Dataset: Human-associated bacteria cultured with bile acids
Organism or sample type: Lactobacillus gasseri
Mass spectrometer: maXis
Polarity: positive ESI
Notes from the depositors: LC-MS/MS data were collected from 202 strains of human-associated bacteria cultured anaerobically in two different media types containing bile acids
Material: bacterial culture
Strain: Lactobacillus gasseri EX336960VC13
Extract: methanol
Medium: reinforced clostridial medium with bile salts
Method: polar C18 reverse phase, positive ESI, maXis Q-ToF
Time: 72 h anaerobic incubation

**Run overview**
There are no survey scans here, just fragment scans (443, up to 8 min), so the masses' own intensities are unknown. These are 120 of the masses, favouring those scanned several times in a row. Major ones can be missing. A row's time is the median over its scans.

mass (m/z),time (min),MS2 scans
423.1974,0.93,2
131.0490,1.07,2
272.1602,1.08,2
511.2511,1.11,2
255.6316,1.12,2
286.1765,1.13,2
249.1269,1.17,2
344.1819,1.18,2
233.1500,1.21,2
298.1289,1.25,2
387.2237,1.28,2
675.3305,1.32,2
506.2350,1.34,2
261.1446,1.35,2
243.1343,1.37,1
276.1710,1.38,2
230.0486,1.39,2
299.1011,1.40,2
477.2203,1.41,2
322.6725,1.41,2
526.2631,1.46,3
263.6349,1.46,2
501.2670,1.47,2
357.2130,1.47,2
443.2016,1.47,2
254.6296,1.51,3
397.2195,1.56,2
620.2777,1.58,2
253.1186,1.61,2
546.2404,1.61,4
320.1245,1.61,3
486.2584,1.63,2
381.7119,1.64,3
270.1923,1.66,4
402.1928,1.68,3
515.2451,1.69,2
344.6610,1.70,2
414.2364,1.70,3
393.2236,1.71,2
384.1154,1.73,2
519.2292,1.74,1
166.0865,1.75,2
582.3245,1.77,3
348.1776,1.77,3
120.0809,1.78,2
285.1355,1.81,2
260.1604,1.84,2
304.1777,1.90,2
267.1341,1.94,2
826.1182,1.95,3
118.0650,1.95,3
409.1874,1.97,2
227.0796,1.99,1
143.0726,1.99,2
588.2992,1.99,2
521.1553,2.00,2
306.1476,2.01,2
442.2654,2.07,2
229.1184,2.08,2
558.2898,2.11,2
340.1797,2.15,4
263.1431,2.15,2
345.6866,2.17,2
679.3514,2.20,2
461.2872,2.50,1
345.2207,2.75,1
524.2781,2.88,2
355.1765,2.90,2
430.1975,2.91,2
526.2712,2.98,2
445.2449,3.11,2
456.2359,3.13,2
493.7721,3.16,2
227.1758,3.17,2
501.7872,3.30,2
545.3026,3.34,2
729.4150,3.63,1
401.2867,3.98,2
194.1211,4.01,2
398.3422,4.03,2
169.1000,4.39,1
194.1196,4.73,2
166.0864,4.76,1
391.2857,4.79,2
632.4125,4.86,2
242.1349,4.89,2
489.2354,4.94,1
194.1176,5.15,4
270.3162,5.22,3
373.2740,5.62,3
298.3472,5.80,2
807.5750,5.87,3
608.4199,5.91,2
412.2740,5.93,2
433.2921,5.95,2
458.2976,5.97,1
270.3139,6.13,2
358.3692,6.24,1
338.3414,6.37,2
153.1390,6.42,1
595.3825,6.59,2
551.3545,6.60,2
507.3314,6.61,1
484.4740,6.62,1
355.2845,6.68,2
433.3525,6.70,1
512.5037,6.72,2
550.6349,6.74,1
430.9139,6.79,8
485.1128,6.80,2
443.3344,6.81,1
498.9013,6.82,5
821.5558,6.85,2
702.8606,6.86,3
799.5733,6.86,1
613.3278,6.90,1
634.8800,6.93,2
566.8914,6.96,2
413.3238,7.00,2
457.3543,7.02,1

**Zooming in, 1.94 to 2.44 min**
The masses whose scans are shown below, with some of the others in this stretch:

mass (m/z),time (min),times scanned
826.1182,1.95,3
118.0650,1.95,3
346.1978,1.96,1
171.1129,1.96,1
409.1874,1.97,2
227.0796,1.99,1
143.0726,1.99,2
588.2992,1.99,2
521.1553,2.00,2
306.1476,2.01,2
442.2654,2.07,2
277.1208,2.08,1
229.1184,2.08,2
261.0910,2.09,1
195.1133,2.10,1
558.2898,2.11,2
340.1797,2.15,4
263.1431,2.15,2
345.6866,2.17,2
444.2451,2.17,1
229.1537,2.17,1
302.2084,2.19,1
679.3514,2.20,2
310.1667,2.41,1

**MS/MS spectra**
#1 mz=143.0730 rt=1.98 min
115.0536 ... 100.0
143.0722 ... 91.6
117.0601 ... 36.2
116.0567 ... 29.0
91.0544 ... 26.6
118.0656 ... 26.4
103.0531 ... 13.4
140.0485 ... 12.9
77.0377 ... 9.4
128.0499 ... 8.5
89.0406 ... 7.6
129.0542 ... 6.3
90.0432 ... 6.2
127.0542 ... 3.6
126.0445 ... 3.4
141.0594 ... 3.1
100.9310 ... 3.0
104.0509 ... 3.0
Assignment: Small ions: 128.0499 C9H6N+, 115.0536 C9H7+, 77.0377 C6H5+. Formula: undetermined. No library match.

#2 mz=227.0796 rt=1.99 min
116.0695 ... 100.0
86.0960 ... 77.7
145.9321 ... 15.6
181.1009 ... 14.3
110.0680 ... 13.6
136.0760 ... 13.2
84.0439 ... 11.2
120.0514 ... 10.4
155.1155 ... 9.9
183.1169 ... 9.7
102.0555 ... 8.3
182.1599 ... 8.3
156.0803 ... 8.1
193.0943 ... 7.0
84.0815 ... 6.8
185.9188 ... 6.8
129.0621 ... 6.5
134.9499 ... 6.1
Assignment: Best ion formula, uncertain: C11H12N2NaO2+. This ion alone may not settle the call.

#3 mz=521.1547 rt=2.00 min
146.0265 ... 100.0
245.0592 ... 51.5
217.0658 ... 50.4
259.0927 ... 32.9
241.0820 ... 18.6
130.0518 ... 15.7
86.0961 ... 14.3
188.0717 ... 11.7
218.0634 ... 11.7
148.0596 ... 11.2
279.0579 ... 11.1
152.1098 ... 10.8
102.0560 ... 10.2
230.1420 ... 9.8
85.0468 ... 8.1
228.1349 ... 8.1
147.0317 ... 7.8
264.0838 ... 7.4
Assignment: Small ions: 86.0961 C5H12N+. Formula: undetermined. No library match.

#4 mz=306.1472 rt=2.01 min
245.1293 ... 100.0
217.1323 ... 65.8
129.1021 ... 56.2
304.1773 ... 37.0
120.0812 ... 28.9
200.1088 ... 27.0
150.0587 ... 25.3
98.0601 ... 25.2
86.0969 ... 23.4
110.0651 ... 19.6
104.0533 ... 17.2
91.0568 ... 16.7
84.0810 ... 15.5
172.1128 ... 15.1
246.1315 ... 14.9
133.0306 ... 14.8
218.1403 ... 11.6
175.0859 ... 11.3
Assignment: Best ion formula, uncertain: C12H24N3O4S+. This scan alone may not settle the call.

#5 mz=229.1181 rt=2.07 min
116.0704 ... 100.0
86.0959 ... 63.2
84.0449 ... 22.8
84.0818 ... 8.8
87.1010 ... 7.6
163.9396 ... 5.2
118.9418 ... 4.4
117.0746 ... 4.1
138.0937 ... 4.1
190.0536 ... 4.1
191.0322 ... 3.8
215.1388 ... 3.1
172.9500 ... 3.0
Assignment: The ion is C10H17N2O4+. (p = 0.97). Class: Carboxylic acids and derivatives. This scan alone may not settle the call.
Peaks: 84.0449: C4H6NO+; 86.0959: C5H12N+; 116.0704: C5H10NO2+

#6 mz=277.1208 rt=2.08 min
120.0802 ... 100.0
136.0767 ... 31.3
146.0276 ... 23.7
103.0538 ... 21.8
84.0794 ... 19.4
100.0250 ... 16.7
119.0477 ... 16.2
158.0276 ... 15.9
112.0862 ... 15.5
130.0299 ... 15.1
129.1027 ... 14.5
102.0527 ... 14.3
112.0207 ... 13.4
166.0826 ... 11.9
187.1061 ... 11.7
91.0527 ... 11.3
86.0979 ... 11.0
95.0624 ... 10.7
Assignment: Small ions: 129.1027 C6H13N2O+, 120.0802 C8H10N+, 112.0862 C5H10N3+, 103.0538 C8H7+. Commonly read as 120.0802 (phenylalanine immonium), though other structures fit. Formula: undetermined. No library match.

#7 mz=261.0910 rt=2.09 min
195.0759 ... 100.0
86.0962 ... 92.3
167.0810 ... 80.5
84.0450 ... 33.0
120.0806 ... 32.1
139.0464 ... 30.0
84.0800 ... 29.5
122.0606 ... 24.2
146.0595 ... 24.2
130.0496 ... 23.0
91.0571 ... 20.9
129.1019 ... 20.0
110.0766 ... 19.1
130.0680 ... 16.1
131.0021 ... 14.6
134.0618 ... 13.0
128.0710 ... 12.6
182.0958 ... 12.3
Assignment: Best ion formula, uncertain: C10H17N2O4S+. This scan alone may not settle the call. (p = 0.78).
Possible structures for C10H16N2O4S [M+H]+ (probability): 0.11 PyroGlu-Met, CSCCC(NC(=O)C1CCC(=O)N1)C(=O)O; 0.89 other
Peaks: 84.0450: C4H6NO+; 84.0800: C5H10N+; 86.0962: C5H12N+; 91.0571: C4H11S+; 120.0806: C8H10N+; 122.0606: C7H8NO+; 128.0710: C6H10NO2+; 129.1019: C6H13N2O+; 130.0496: C5H8NO3+; 130.0680: C6H12NS+; 146.0595: C9H8NO+; 167.0810: C8H11N2O2+ (loss of C2H6O2S); 195.0759: C9H11N2O3+

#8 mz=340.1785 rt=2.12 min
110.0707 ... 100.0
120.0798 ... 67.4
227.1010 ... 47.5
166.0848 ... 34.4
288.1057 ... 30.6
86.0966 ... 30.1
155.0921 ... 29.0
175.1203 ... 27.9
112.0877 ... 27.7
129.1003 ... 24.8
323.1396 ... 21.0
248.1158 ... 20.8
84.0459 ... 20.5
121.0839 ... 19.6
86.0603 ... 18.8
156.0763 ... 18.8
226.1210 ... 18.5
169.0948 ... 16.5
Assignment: Likely Alogliptin, Cn1c(=O)cc(N2CCCC(N)C2)n(Cc2ccccc2C#N)c1=O or a close isomer (C18H21N5O2, [M+H]+). This scan alone may not settle the call. (p = 0.78).
Possible structures for C18H21N5O2 [M+H]+ (probability): 0.40 Alogliptin, Cn1c(=O)cc(N2CCCC(N)C2)n(Cc2ccccc2C#N)c1=O; 0.60 other
Peaks: 86.0603: C4H8NO+; 86.0966: C5H12N+; 110.0707: C5H8N3+; 112.0877: C5H10N3+; 120.0798: C8H10N+; 155.0921: C6H11N4O+; 156.0763: C6H10N3O2+; 166.0848: C7H10N4O+•; 169.0948: C6H11N5O+•; 226.1210: C13H14N4+•

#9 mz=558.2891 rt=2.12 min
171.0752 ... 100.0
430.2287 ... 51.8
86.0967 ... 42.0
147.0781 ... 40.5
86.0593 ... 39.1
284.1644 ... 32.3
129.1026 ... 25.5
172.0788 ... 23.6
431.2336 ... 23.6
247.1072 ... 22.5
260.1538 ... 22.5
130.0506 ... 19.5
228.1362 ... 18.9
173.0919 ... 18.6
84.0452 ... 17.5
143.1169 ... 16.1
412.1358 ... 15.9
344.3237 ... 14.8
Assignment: C23H40N7O9+; most likely C23H39N7O9 as [M+H]+. No structure assigned. This scan alone may not settle the call. (p = 0.80).
Peaks: 84.0452: C4H6NO+; 86.0593: C4H8NO+; 86.0967: C5H12N+; 129.1026: C6H13N2O+; 130.0506: C5H8NO3+; 147.0781: C8H9N3+•; 171.0752: C5H9N5O2+•; 173.0919: C7H13N2O3+; 247.1072: C13H15N2O3+; 284.1644: C18H22NO2+; 412.1358: C17H22N3O9+; 430.2287: C18H32N5O7+

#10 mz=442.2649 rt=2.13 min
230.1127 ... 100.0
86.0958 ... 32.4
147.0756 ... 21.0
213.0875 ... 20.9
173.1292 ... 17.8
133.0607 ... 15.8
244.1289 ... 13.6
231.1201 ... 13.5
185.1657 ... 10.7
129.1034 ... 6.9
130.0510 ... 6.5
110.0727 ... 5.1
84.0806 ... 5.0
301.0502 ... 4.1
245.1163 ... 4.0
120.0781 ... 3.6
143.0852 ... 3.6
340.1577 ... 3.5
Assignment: C20H36N5O6+; most likely C20H35N5O6 as [M+H]+. No structure assigned. (p = 0.76).
Possible structures for C20H35N5O6 [M+H]+ (probability): 0.10 CCC(C)C(N)C(=O)NC(C(=O)N1CCCC1C(=O)NC(CC(N)=O)C(=O)O)C(C)C (in silico); 0.05 CC(C)CC(N)C(=O)NC(C(=O)N1CCCC1C(=O)NC(CC(N)=O)C(=O)O)C(C)C (in silico); 0.85 other
Peaks: 84.0806: C5H10N+; 86.0958: C5H12N+; 133.0607: C4H9N2O3+; 147.0756: C5H11N2O3+; 173.1292: C8H17N2O2+; 185.1657: C10H21N2O+; 213.0875: C9H13N2O4+; 230.1127: C9H16N3O4+; 244.1289: C10H18N3O4+

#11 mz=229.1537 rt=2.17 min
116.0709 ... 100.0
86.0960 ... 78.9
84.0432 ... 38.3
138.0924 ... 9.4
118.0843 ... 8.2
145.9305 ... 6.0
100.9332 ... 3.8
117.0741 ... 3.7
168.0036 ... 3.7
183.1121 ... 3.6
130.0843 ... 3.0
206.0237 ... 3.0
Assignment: C11H21N2O3+; most likely C11H20N2O3 as [M+H]+. No structure assigned. (p = 0.79).
Peaks: 86.0960: C5H12N+; 116.0709: C5H10NO2+

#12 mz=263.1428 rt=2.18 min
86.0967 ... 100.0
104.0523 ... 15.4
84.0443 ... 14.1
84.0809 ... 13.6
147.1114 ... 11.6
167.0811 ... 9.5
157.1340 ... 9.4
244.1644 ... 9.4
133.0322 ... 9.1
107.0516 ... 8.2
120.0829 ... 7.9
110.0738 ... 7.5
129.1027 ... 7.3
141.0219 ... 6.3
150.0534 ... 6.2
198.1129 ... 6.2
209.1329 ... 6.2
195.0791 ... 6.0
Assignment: C11H23N2O3S+; most likely C11H22N2O3S as [M+H]+. No structure assigned. (p = 0.94). Class: Carboxylic acids and derivatives.
Possible structures for C11H22N2O3S [M+H]+ (probability): 0.17 Leu-met, CSCCC(NC(=O)C(N)CC(C)C)C(=O)O; 0.06 H-Ile-Met-OH, CCC(C)C(N)C(=O)NC(CCSC)C(=O)O; 0.77 other
Peaks: 84.0443: C4H6NO+; 84.0809: C5H10N+; 86.0967: C5H12N+; 104.0523: C4H10NS+; 107.0516: C4H11OS+; 129.1027: C6H13N2O+; 133.0322: C5H9O2S+; 157.1340: C8H17N2O+; 167.0811: C8H11N2O2+; 195.0791: C6H15N2O3S+ (loss of C5H8); 198.1129: C10H16NO3+; 209.1329: C8H21N2O2S+ (loss of C3H2O)

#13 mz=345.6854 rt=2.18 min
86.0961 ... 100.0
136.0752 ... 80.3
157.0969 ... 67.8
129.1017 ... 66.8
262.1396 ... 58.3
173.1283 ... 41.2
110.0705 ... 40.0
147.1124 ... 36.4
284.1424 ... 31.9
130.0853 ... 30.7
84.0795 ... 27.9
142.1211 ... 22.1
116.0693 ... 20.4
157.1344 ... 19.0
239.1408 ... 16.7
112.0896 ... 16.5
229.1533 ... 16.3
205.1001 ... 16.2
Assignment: Small ions: 110.0705 C5H8N3+, 86.0961 C5H12N+. Commonly read as 110.0705 (histidine immonium), 86.0961 (leucine or isoleucine immonium), though other structures fit. Formula: undetermined. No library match.

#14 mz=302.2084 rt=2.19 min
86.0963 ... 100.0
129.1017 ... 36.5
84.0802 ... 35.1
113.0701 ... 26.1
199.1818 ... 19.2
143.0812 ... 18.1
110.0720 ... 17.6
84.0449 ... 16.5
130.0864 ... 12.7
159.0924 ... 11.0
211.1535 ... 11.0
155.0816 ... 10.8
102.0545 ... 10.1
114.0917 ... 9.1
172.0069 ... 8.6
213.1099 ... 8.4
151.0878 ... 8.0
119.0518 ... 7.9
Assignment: Best ion formula, uncertain: C14H28N3O4+. (p = 0.69).
Peaks: 84.0449: C4H6NO+; 84.0802: C5H10N+; 86.0963: C5H12N+; 102.0545: C4H8NO2+; 110.0720: C5H8N3+; 113.0701: C5H9N2O+; 114.0917: C6H12NO+; 129.1017: C6H13N2O+; 130.0864: C6H12NO2+; 143.0812: C6H11N2O2+; 155.0816: C7H11N2O2+; 159.0924: C10H11N2+

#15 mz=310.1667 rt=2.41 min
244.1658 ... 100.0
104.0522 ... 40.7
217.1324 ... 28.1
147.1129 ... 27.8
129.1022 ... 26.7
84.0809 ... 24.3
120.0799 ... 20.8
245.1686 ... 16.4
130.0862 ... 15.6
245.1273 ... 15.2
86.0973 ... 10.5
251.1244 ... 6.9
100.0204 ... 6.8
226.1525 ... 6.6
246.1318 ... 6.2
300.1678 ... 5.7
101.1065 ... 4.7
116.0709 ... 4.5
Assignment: Small ions: 120.0799 C8H10N+, 86.0973 C5H12N+, 84.0809 C5H10N+. Commonly read as 120.0799 (phenylalanine immonium), 84.0809 (lysine or pipecolate immonium), though other structures fit. Formula: undetermined. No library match.

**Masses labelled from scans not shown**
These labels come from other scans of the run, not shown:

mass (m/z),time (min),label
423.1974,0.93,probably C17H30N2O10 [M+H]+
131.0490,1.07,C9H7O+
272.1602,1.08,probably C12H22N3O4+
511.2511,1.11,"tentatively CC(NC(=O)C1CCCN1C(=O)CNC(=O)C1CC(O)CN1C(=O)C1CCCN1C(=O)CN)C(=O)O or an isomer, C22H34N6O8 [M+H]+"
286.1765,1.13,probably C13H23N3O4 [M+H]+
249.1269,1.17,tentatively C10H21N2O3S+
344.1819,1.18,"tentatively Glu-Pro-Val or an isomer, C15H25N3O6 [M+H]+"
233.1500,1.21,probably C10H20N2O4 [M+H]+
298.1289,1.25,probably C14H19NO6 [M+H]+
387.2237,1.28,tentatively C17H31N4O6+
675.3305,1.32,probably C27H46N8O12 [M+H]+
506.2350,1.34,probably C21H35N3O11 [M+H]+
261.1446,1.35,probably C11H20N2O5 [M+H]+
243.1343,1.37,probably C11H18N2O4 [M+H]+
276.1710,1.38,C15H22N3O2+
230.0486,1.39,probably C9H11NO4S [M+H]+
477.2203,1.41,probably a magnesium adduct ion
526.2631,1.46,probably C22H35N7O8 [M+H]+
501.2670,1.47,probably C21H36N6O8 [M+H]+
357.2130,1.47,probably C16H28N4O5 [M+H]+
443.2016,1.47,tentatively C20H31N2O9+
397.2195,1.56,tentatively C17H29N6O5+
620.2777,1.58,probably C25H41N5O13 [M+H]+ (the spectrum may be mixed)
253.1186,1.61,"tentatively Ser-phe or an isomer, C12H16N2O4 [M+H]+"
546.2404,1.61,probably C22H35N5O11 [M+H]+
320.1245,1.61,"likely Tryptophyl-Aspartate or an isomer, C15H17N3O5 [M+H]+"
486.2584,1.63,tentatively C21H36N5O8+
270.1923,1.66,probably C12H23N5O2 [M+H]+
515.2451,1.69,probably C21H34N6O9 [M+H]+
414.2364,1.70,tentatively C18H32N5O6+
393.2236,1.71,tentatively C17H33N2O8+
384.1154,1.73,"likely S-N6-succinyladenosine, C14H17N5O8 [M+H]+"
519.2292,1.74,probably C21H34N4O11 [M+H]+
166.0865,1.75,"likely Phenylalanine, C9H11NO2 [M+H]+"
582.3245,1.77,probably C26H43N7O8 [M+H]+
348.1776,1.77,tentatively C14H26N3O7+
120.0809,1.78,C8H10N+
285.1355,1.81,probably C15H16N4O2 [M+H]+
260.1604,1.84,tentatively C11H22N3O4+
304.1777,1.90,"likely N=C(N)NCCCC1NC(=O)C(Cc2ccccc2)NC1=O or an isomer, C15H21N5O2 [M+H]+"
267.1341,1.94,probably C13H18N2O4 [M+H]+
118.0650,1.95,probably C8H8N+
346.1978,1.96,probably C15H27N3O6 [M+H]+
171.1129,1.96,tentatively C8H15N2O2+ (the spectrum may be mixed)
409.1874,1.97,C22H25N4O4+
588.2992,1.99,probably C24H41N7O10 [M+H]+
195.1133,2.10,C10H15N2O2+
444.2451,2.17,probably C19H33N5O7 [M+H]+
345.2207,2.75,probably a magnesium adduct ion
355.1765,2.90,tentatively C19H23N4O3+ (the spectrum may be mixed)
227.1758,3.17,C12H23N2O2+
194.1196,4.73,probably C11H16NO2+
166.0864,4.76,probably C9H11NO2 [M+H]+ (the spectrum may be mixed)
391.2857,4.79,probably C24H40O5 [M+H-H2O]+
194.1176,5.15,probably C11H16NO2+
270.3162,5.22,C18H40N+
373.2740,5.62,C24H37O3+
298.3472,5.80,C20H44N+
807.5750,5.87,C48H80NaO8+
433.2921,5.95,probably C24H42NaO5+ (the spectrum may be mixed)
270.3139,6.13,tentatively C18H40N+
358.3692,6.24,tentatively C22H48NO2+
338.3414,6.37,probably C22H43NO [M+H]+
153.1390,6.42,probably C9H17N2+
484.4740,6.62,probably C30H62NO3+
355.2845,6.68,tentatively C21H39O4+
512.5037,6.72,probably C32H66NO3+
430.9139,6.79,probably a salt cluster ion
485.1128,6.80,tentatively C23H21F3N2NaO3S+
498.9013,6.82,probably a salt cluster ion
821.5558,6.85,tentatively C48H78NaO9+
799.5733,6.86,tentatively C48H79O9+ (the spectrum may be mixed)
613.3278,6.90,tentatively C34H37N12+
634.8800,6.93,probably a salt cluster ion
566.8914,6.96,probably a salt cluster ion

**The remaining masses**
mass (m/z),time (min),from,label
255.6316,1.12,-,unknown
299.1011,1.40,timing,probably [M+K]+ of the molecule that gives 261.1446 (C11H20N2O5)
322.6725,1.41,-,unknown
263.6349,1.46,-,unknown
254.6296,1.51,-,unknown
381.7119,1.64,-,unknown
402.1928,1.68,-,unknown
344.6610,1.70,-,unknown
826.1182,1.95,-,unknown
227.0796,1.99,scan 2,tentatively C11H12N2NaO2+
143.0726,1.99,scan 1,unknown
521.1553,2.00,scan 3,unknown
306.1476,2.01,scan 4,tentatively C12H24N3O4S+
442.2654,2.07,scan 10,probably C20H35N5O6 [M+H]+
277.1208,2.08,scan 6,unknown
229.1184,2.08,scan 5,probably C10H17N2O4+
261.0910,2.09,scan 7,tentatively C10H17N2O4S+
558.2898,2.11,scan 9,probably C23H39N7O9 [M+H]+
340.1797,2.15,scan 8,"likely Alogliptin or an isomer, C18H21N5O2 [M+H]+"
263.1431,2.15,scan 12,probably C11H22N2O3S [M+H]+
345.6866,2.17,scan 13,unknown
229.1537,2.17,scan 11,probably C11H20N2O3 [M+H]+
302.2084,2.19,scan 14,tentatively C14H28N3O4+
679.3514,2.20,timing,probably [2M+H]+ of the molecule that gives 340.1797 (likely Alogliptin or an isomer)
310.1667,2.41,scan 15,unknown
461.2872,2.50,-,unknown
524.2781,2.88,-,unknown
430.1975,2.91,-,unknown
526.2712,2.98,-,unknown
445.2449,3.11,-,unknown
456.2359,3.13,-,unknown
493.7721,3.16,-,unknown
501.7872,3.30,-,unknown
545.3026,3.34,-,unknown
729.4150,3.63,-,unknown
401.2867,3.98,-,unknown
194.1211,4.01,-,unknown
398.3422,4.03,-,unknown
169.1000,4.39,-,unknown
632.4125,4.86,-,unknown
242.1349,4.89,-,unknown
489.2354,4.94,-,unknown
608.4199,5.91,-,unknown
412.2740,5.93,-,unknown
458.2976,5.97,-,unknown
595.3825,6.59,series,"probably an ethoxylated polymer, in a series with steps of C2H4O"
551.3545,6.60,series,"probably an ethoxylated polymer, in a series with steps of C2H4O"
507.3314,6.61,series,"probably an ethoxylated polymer, in a series with steps of C2H4O"
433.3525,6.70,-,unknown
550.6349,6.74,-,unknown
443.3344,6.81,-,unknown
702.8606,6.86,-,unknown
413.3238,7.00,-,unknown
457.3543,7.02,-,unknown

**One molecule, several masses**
- At 1.35 min, 2 masses probably come from one molecule, C11H20N2O5: 261.1446 [M+H]+ and 299.1011 [M+K]+.
- At 2.15 min, 2 masses probably come from one molecule, likely Alogliptin or an isomer (C18H21N5O2): 340.1797 [M+H]+ and 679.3514 [2M+H]+.